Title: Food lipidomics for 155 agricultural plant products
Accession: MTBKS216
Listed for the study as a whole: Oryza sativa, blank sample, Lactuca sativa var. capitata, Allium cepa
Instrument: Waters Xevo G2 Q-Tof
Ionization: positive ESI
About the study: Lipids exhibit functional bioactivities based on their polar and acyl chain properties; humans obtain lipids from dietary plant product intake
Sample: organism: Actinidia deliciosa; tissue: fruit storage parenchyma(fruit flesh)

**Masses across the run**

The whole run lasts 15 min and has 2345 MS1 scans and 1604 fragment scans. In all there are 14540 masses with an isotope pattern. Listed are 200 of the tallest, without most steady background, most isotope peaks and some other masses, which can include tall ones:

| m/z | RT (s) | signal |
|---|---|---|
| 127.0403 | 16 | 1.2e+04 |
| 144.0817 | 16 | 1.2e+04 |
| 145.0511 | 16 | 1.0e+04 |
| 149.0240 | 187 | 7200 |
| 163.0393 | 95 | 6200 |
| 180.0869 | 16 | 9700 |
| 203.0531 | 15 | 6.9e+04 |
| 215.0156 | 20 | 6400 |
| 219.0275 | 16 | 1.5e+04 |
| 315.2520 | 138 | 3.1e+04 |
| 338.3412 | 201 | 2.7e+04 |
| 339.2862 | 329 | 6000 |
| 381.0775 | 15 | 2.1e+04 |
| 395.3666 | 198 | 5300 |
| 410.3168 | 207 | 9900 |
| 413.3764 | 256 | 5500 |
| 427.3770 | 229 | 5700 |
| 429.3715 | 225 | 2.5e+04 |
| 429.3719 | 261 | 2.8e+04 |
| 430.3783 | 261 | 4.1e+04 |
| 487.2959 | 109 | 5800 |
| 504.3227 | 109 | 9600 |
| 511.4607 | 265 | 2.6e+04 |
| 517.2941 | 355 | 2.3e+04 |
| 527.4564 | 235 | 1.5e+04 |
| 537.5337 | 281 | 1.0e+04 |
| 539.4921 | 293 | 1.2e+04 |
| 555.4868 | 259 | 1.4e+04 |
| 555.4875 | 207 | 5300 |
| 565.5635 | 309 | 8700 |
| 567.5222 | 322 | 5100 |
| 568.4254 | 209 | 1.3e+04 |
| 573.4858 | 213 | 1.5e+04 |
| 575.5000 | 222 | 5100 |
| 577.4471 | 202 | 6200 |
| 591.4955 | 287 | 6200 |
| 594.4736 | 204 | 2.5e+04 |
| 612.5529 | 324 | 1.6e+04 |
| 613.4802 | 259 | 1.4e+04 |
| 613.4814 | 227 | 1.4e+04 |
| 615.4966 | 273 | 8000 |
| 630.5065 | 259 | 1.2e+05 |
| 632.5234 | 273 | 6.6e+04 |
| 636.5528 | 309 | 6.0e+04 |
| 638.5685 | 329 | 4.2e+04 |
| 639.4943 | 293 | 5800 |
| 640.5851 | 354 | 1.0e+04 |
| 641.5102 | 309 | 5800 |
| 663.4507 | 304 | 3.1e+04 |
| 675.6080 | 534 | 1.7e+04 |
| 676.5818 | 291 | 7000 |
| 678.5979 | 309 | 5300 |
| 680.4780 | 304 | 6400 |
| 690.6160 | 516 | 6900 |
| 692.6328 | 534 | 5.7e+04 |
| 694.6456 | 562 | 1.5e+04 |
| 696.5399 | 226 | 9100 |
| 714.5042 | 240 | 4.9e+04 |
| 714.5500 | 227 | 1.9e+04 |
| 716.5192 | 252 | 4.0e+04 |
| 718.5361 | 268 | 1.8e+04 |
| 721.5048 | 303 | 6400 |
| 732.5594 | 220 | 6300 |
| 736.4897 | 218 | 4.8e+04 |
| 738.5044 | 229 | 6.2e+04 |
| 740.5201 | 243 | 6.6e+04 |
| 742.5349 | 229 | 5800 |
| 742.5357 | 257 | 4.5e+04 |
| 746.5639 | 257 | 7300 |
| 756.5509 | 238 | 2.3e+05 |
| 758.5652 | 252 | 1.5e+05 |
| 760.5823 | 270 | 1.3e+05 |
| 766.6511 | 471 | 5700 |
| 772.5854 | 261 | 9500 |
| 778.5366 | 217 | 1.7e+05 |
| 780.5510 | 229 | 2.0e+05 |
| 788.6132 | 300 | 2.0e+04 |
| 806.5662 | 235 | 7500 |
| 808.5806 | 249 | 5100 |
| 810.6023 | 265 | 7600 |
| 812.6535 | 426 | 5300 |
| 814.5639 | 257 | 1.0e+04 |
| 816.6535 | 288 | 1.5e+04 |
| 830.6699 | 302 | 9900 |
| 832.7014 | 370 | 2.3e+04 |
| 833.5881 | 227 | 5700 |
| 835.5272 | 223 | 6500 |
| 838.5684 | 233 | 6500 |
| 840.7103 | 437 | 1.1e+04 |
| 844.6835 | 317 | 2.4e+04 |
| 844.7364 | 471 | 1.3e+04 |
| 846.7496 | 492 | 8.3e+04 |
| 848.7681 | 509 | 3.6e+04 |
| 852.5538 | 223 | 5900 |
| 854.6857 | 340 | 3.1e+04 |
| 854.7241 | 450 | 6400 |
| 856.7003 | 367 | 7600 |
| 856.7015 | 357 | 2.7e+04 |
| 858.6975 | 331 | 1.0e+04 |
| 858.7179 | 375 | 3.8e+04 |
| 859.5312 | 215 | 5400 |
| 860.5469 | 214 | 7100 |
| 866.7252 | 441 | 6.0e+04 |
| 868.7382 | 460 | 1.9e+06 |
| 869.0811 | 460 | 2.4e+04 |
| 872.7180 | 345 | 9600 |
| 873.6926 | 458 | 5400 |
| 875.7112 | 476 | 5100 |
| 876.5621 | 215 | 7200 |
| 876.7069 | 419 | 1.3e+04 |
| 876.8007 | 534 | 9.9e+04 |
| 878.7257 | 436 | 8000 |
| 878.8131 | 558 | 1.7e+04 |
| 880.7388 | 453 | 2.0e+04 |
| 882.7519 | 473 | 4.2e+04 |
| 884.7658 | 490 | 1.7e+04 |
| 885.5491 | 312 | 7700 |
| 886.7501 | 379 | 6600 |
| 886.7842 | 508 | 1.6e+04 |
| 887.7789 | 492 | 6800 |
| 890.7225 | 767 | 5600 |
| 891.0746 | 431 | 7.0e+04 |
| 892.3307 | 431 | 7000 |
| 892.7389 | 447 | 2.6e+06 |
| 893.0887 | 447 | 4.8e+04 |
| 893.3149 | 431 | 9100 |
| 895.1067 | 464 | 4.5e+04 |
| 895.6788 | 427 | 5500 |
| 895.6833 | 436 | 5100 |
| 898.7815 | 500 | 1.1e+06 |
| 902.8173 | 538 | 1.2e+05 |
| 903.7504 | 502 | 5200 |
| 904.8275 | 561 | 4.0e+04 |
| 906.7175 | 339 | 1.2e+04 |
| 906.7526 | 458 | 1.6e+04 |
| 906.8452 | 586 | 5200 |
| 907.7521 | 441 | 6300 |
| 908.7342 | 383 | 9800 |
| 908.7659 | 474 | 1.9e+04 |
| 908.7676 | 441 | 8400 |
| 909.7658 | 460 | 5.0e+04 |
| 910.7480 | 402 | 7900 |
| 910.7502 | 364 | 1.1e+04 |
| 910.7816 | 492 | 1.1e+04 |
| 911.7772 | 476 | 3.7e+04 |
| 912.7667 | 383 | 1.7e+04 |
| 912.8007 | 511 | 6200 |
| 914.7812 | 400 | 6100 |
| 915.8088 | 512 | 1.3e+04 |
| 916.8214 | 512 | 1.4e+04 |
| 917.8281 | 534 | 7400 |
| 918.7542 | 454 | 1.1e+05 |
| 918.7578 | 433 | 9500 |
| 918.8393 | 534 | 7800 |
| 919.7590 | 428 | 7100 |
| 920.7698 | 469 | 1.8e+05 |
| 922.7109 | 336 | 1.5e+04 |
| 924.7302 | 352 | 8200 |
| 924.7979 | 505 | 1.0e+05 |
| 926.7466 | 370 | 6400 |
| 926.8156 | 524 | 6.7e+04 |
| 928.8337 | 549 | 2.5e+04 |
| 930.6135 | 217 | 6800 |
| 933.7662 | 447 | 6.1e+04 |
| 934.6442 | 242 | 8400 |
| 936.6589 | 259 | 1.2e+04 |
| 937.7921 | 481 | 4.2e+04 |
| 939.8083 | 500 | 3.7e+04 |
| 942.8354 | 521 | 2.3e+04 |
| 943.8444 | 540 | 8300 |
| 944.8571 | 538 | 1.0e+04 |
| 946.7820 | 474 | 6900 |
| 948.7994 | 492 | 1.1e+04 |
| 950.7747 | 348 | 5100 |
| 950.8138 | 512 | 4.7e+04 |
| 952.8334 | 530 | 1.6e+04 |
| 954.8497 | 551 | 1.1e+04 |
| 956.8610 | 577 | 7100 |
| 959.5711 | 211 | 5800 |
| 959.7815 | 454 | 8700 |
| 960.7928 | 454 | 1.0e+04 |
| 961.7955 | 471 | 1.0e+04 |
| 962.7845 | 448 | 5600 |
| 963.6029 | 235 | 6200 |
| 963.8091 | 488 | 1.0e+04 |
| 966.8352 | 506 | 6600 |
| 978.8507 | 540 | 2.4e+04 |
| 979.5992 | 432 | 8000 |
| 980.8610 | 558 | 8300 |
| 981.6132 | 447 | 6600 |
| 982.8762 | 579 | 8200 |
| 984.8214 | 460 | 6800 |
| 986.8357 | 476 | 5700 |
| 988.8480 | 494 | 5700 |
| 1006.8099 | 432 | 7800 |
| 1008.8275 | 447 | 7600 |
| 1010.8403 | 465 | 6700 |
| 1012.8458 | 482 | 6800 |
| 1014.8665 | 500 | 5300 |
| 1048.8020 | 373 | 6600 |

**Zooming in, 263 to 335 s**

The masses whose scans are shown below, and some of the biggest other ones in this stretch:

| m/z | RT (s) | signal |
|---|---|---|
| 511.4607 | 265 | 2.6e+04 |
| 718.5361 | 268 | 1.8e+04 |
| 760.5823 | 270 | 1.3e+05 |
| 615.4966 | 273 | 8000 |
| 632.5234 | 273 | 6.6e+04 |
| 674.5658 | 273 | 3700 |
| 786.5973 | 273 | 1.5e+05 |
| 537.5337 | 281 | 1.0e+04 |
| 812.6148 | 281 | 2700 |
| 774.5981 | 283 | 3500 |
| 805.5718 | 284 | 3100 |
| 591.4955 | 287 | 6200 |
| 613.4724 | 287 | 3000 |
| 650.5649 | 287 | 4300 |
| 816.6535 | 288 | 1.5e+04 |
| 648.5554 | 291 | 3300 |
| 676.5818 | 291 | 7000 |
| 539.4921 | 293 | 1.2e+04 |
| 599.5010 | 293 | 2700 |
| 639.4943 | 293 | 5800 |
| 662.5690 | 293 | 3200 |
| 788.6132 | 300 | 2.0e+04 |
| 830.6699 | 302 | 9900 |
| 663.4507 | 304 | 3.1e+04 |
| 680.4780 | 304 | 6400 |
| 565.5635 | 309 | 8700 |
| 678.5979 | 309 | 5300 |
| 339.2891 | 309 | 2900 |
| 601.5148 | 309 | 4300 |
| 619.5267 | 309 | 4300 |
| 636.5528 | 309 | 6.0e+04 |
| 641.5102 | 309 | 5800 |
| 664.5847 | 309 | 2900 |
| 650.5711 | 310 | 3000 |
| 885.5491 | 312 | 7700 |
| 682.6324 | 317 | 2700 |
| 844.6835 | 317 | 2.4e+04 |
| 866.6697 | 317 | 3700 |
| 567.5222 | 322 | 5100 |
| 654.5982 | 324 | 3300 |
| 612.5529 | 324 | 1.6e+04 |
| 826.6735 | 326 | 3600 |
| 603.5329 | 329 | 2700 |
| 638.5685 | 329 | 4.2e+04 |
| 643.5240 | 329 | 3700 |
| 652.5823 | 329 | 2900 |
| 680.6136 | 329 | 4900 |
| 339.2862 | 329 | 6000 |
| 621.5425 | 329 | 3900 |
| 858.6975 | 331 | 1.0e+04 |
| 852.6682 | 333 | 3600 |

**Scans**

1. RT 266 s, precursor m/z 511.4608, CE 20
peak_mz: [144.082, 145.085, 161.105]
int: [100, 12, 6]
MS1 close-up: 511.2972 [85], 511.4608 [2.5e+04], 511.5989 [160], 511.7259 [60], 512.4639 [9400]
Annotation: Likely tryptamine-C24:0, CCCCCCCCCCCCCCCCCCCCCCCC(=O)NCCc1c[nH]c2ccccc12 or a close isomer (C34H58N2O, [M+H]+).
Annotated peaks:
144.082 C10H10N+

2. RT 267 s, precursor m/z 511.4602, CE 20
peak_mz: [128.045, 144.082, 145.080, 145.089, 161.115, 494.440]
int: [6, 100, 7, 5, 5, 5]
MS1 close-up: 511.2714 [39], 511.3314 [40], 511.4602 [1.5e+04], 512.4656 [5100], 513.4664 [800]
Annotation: Likely tryptamine-C24:0, CCCCCCCCCCCCCCCCCCCCCCCC(=O)NCCc1c[nH]c2ccccc12 or a close isomer (C34H58N2O, [M+H]+). Class: Indoles and derivatives.
Annotated peaks:
144.082 C10H10N+
494.440 C34H56NO+ (loss of NH3)

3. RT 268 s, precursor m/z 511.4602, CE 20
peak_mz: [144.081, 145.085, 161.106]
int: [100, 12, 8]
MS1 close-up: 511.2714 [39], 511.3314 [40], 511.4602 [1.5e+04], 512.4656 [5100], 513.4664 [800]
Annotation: Likely tryptamine-C24:0, CCCCCCCCCCCCCCCCCCCCCCCC(=O)NCCc1c[nH]c2ccccc12 or a close isomer (C34H58N2O, [M+H]+).
Annotated peaks:
144.081 C10H10N+
161.106 C10H13N2+

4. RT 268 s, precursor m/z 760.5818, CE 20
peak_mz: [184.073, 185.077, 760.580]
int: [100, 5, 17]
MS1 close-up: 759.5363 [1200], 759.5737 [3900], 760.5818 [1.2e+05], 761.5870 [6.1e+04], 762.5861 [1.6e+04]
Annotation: Ion C42H83NO8P+, likely [M+H]+ of C42H82NO8P; structure open.
Annotated peaks:
184.073 C5H15NO4P+
760.580 C42H83NO8P+ (precursor)

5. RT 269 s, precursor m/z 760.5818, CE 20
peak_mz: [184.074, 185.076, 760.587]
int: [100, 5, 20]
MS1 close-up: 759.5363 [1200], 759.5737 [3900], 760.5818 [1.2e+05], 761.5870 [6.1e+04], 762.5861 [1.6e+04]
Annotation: Likely the lipid PC 34:1 (C42H82NO8P, [M+H]+).
Annotated peaks:
184.074 C5H15NO4P+
760.587 C42H83NO8P+ (precursor)

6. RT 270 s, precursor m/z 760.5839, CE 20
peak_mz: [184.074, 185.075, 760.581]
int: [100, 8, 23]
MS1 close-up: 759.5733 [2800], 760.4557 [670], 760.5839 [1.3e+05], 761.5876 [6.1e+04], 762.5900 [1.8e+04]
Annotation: Ion C42H83NO8P+, likely [M+H]+ of C42H82NO8P; structure open. Class: Glycerophospholipids.
Annotated peaks:
184.074 C5H15NO4P+
760.581 C42H83NO8P+ (precursor)

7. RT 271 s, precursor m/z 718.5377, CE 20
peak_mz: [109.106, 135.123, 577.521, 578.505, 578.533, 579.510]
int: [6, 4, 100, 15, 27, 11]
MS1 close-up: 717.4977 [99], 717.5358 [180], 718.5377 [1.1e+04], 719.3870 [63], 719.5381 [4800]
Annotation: Level 3: PE 34:1 | C39H76NO8P | [M+H]+.
Annotated peaks:
577.521 C37H69O4+
578.533 C33H73NO4P+
579.510 C33H72O5P+

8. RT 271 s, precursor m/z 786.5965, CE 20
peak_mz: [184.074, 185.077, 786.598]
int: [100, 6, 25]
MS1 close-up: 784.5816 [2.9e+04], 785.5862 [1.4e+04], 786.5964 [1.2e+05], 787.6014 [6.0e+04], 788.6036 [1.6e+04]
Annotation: phosphatidylcholine; PC 36:2; C44H84NO8P; [M+H]+.

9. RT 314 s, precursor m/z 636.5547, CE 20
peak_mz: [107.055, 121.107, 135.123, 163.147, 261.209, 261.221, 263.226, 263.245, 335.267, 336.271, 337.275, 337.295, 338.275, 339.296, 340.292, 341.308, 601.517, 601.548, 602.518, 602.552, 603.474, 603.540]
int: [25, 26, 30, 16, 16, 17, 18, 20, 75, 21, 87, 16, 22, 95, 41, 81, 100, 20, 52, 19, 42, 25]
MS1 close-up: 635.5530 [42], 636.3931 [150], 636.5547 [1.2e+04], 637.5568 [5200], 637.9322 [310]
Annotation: The ion is C39H74NO5+.
Annotated peaks:
163.147 C12H19+
261.221 C18H29O+
337.275 C21H37O3+
601.517 C39H69O4+ (loss of H2O + NH3)
602.518 C38H68NO4+

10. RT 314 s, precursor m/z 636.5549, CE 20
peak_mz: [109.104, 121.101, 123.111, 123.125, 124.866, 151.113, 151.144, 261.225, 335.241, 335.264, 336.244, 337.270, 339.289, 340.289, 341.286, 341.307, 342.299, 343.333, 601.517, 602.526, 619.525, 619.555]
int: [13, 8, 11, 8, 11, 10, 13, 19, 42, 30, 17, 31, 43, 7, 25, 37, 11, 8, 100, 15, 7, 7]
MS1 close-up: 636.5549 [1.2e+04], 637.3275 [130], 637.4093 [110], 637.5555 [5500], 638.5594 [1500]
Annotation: The ion is C39H74NO5+.
Annotated peaks:
151.113 C10H15O+
337.270 C21H37O3+
339.289 C21H39O3+
341.286 C24H37O+
341.307 C21H41O3+
342.299 C20H40NO3+
343.333 C25H43+
601.517 C39H69O4+ (loss of H2O + NH3)
619.525 C39H71O5+ (loss of NH3)

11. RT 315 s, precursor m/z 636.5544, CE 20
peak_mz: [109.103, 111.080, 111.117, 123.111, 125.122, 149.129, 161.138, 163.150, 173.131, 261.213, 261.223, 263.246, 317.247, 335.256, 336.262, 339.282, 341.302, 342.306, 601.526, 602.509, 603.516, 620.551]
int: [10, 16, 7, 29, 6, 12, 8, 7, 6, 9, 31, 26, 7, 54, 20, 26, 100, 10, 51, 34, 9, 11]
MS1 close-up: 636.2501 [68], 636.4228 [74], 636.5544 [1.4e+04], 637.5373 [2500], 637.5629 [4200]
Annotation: The ion is C39H74NO5+.
Annotated peaks:
111.080 C7H11O+
111.117 C8H15+
163.150 C12H19+
173.131 C13H17+
261.223 C18H29O+
317.247 C21H33O2+
335.256 C21H35O3+
341.302 C21H41O3+
601.526 C39H69O4+ (loss of H2O + NH3)
602.509 C38H68NO4+

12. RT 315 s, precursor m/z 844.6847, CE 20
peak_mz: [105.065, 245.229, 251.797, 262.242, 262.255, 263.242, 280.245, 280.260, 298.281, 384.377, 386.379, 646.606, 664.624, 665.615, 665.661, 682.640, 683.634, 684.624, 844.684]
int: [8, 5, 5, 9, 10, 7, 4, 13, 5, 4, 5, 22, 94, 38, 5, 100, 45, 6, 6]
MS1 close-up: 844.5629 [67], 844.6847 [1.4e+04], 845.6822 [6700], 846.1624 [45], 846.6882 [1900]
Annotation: Ion C48H94NO10+, likely [M+H]+ of C48H93NO10; structure open.
Annotated peaks:
245.229 C18H29+
262.255 C18H32N+
386.379 C27H48N+
664.624 C42H82NO4+
665.661 C47H85O+
682.640 C42H84NO5+
683.634 C46H83O3+
684.624 C45H82NO3+
844.684 C48H94NO10+ (precursor)

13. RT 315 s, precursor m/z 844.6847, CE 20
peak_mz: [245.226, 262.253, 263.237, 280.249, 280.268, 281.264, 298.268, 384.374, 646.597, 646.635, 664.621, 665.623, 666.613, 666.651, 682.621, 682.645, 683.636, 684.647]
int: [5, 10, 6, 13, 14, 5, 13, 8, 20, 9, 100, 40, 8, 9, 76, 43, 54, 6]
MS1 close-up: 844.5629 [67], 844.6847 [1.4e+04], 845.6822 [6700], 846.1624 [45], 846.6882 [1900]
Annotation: Ion C48H94NO10+, likely [M+H]+ of C48H93NO10; structure open. Class: Sphingolipids.
Annotated peaks:
245.226 C18H29+
262.253 C18H32N+
263.237 C18H31O+
646.597 C38H80NO6+
646.635 C46H80N+
664.621 C42H82NO4+
666.613 C45H80NO2+
666.651 C46H84NO+
682.645 C46H84NO2+
683.636 C46H83O3+

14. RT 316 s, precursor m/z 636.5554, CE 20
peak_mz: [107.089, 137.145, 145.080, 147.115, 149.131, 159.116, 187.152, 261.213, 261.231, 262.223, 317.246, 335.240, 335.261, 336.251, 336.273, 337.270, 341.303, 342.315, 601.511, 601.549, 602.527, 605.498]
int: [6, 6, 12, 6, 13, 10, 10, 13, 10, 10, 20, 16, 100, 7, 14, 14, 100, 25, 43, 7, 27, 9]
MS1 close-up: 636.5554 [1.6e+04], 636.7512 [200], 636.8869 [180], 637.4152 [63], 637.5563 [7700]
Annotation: The ion is C39H74NO5+.
Annotated peaks:
149.131 C11H17+
159.116 C12H15+
317.246 C21H33O2+
335.240 C24H31O+
336.251 C20H34NO3+
336.273 C17H38NO5+
341.303 C21H41O3+
342.315 C24H40N+

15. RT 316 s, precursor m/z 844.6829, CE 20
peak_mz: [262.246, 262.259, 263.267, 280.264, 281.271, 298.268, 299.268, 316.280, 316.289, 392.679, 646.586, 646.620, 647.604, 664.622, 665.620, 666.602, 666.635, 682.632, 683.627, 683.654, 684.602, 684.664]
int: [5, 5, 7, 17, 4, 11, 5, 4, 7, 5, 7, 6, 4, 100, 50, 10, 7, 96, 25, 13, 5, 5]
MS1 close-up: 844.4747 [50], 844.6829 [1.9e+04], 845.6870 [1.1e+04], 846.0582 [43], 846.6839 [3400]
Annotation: Ion C48H94NO10+, likely [M+H]+ of C48H93NO10; structure open.
Annotated peaks:
280.264 C18H34NO+
646.620 C42H80NO3+
664.622 C42H82NO4+
665.620 C46H81O2+
666.602 C41H80NO5+
666.635 C42H84NO4+
682.632 C42H84NO5+
683.627 C46H83O3+
683.654 C43H87O5+
684.664 C46H86NO2+

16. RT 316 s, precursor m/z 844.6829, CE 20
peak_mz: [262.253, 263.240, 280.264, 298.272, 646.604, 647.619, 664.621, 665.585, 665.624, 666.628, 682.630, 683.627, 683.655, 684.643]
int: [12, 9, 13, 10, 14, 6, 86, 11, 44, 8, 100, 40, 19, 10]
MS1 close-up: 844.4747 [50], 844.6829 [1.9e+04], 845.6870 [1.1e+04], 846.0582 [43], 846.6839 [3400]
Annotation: Ion C48H94NO10+, likely [M+H]+ of C48H93NO10; structure open. Class: Sphingolipids.
Annotated peaks:
262.253 C18H32N+
263.240 C18H31O+
280.264 C18H34NO+
298.272 C18H36NO2+
664.621 C42H82NO4+
665.585 C45H77O3+
665.624 C46H81O2+
682.630 C42H84NO5+
683.627 C46H83O3+
683.655 C43H87O5+

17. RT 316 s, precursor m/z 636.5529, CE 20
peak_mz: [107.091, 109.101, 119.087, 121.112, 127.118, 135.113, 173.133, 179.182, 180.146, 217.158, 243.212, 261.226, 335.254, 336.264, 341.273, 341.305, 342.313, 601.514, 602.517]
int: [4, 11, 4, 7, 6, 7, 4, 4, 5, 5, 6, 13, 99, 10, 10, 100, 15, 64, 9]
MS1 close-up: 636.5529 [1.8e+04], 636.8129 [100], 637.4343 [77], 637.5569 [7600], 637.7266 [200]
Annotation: Level 3: DG 18:0_18:3 | C39H70O5 | [M+NH4]+.
Annotated peaks:
109.101 C8H13+
119.087 C9H11+
173.133 C13H17+
217.158 C15H21O+
243.212 C18H27+
341.305 C21H41O3+
342.313 C24H40N+
601.514 C39H69O4+ (loss of H2O + NH3)

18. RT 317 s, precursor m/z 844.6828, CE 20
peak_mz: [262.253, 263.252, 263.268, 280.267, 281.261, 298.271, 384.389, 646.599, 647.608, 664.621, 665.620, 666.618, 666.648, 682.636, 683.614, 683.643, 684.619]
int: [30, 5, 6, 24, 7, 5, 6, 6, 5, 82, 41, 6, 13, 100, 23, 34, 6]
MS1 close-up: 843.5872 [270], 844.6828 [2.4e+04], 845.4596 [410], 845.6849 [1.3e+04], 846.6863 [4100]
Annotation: Ion C48H94NO10+, likely [M+H]+ of C48H93NO10; structure open.
Annotated peaks:
262.253 C18H32N+
646.599 C38H80NO6+
647.608 C46H79O+
664.621 C42H82NO4+
665.620 C46H81O2+
666.618 C45H80NO2+
666.648 C46H84NO+
682.636 C42H84NO5+
683.614 C42H83O6+

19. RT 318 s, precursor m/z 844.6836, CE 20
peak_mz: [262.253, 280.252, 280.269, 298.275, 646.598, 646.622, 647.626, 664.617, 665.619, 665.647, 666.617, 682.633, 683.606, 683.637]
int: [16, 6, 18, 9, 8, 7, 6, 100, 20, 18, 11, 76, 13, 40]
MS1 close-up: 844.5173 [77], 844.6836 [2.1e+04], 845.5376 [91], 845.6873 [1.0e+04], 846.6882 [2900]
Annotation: Ion C48H94NO10+, likely [M+H]+ of C48H93NO10; structure open. Class: Sphingolipids.
Annotated peaks:
262.253 C18H32N+
298.275 C18H36NO2+
646.598 C38H80NO6+
646.622 C46H80N+
665.647 C43H85O4+
666.617 C45H80NO2+
682.633 C42H84NO5+
683.637 C46H83O3+

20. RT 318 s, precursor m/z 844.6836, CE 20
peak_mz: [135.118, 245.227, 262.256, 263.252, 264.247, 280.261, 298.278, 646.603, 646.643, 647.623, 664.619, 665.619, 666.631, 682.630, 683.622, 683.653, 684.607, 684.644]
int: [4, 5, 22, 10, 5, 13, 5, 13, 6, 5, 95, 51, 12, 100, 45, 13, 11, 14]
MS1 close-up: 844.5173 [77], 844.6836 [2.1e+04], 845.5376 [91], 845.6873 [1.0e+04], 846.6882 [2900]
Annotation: Ion C48H94NO10+, likely [M+H]+ of C48H93NO10; structure open.
Annotated peaks:
245.227 C18H29+
262.256 C18H32N+
280.261 C18H34NO+
646.603 C38H80NO6+
664.619 C42H82NO4+
665.619 C46H81O2+
682.630 C42H84NO5+
683.622 C42H83O6+
683.653 C43H87O5+

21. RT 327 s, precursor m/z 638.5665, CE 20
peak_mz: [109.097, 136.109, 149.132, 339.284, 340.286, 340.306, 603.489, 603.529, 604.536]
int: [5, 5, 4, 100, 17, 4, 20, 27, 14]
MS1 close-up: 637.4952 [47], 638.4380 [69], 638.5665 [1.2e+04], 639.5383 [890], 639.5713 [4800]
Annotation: The ion is C39H76NO5+. A better scan would help confirm this. Much of the strong signal is not assigned to this ion.

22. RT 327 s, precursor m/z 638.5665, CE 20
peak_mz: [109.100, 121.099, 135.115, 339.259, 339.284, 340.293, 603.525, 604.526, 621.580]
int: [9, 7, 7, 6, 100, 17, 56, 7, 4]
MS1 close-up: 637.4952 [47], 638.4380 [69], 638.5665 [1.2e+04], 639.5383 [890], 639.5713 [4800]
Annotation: The ion is C39H76NO5+. Much of the strong signal is not assigned to this ion.

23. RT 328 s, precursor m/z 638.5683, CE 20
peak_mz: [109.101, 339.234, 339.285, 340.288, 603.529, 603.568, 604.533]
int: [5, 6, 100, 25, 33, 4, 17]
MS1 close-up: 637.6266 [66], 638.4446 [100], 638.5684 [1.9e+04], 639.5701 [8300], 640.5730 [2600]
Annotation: The ion is C39H76NO5+. Much of the strong signal is not assigned to this ion.

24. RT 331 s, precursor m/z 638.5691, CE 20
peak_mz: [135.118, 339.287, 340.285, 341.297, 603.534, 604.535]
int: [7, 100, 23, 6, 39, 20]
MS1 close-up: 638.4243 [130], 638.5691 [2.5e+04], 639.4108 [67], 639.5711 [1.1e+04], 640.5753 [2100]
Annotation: The ion is C39H76NO5+. A better scan would help confirm this.
Annotated peaks:
339.287 C21H39O3+
340.285 C20H38NO3+
603.534 C39H71O4+ (loss of H2O + NH3)
604.535 C38H70NO4+

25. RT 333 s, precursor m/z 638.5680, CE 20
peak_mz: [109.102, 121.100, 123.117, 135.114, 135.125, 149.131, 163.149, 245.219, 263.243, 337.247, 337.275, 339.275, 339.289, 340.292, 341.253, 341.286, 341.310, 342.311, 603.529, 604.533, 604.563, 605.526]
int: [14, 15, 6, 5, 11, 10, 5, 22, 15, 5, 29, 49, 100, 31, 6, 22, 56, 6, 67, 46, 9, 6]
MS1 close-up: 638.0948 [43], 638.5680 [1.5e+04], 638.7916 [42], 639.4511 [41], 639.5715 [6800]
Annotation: Best ion formula, uncertain: C39H76NO5+. Class: Glycerolipids.
Annotated peaks:
109.102 C8H13+
123.117 C9H15+
163.149 C12H19+
337.275 C21H37O3+
339.289 C21H39O3+
341.286 C24H37O+
603.529 C39H71O4+ (loss of H2O + NH3)
604.533 C38H70NO4+

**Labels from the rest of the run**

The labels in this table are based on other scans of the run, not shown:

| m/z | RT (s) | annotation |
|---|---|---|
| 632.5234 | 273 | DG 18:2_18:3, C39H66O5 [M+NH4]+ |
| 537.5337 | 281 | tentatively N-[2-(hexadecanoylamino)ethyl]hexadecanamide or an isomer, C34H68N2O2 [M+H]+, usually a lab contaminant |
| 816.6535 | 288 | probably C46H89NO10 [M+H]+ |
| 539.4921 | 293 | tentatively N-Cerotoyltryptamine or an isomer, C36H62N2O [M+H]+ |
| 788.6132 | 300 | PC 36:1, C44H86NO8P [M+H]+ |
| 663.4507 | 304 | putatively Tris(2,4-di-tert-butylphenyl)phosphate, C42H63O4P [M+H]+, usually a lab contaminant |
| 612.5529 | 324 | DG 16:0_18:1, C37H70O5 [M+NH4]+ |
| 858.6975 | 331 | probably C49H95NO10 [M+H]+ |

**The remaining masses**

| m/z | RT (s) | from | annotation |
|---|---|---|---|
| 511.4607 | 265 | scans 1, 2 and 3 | likely tryptamine-C24:0 or an isomer, C34H58N2O [M+H]+ |
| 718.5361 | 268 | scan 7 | PE 34:1, C39H76NO8P [M+H]+ |
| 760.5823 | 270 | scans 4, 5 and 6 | likely PC 34:1, C42H82NO8P [M+H]+ |
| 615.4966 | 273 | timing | probably [M+H]+ of the molecule that gives 632.5234 (DG 18:2_18:3) |
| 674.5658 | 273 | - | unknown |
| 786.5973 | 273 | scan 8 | PC 36:2, C44H84NO8P [M+H]+ |
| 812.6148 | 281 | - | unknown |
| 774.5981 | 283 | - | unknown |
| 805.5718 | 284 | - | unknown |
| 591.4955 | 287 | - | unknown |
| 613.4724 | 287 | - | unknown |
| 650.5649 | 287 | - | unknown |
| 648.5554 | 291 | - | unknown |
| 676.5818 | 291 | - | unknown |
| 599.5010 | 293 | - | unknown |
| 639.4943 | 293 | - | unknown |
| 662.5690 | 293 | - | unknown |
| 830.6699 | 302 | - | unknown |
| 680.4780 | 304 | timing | probably [M+NH4]+ of the molecule that gives 663.4507 (putatively Tris(2,4-di-tert-butylphenyl)phosphate), usually a lab contaminant |
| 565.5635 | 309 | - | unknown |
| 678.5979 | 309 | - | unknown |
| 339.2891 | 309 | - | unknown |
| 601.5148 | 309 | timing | probably [M+H-H2O]+ of the molecule that gives 636.5528 (DG 18:0_18:3) |
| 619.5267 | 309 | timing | probably [M+H]+ of the molecule that gives 636.5528 (DG 18:0_18:3) |
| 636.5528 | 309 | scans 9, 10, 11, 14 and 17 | DG 18:0_18:3, C39H70O5 [M+NH4]+ |
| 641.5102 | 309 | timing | probably [M+Na]+ of the molecule that gives 636.5528 (DG 18:0_18:3) |
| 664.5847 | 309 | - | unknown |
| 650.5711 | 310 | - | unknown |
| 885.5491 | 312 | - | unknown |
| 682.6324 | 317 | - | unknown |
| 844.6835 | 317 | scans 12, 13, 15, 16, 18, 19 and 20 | probably C48H93NO10 [M+H]+ |
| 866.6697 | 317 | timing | probably [M+Na]+ of the molecule that gives 844.6835 (C48H93NO10) |
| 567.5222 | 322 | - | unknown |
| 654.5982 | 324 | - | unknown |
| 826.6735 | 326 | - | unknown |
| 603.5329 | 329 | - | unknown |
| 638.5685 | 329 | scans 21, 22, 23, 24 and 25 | probably C39H76NO5+ (the spectrum may be mixed) |
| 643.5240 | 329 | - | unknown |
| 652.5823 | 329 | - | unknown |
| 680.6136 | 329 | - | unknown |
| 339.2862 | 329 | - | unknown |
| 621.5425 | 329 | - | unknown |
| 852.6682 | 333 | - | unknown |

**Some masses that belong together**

- At 273 s, 2 masses probably come from one molecule, DG 18:2_18:3 (C39H66O5): 632.5234 [M+NH4]+ and 615.4966 [M+H]+.
- At 304 s, 2 masses probably come from one molecule, putatively Tris(2,4-di-tert-butylphenyl)phosphate (C42H63O4P), usually a lab contaminant: 663.4507 [M+H]+ and 680.4780 [M+NH4]+.
- At 309 s, 4 masses probably come from one molecule, DG 18:0_18:3 (C39H70O5): 636.5528 [M+NH4]+, 619.5267 [M+H]+, 641.5102 [M+Na]+ and 601.5148 [M+H-H2O]+.
- At 317 s, 2 masses probably come from one molecule, C48H93NO10: 844.6835 [M+H]+ and 866.6697 [M+Na]+.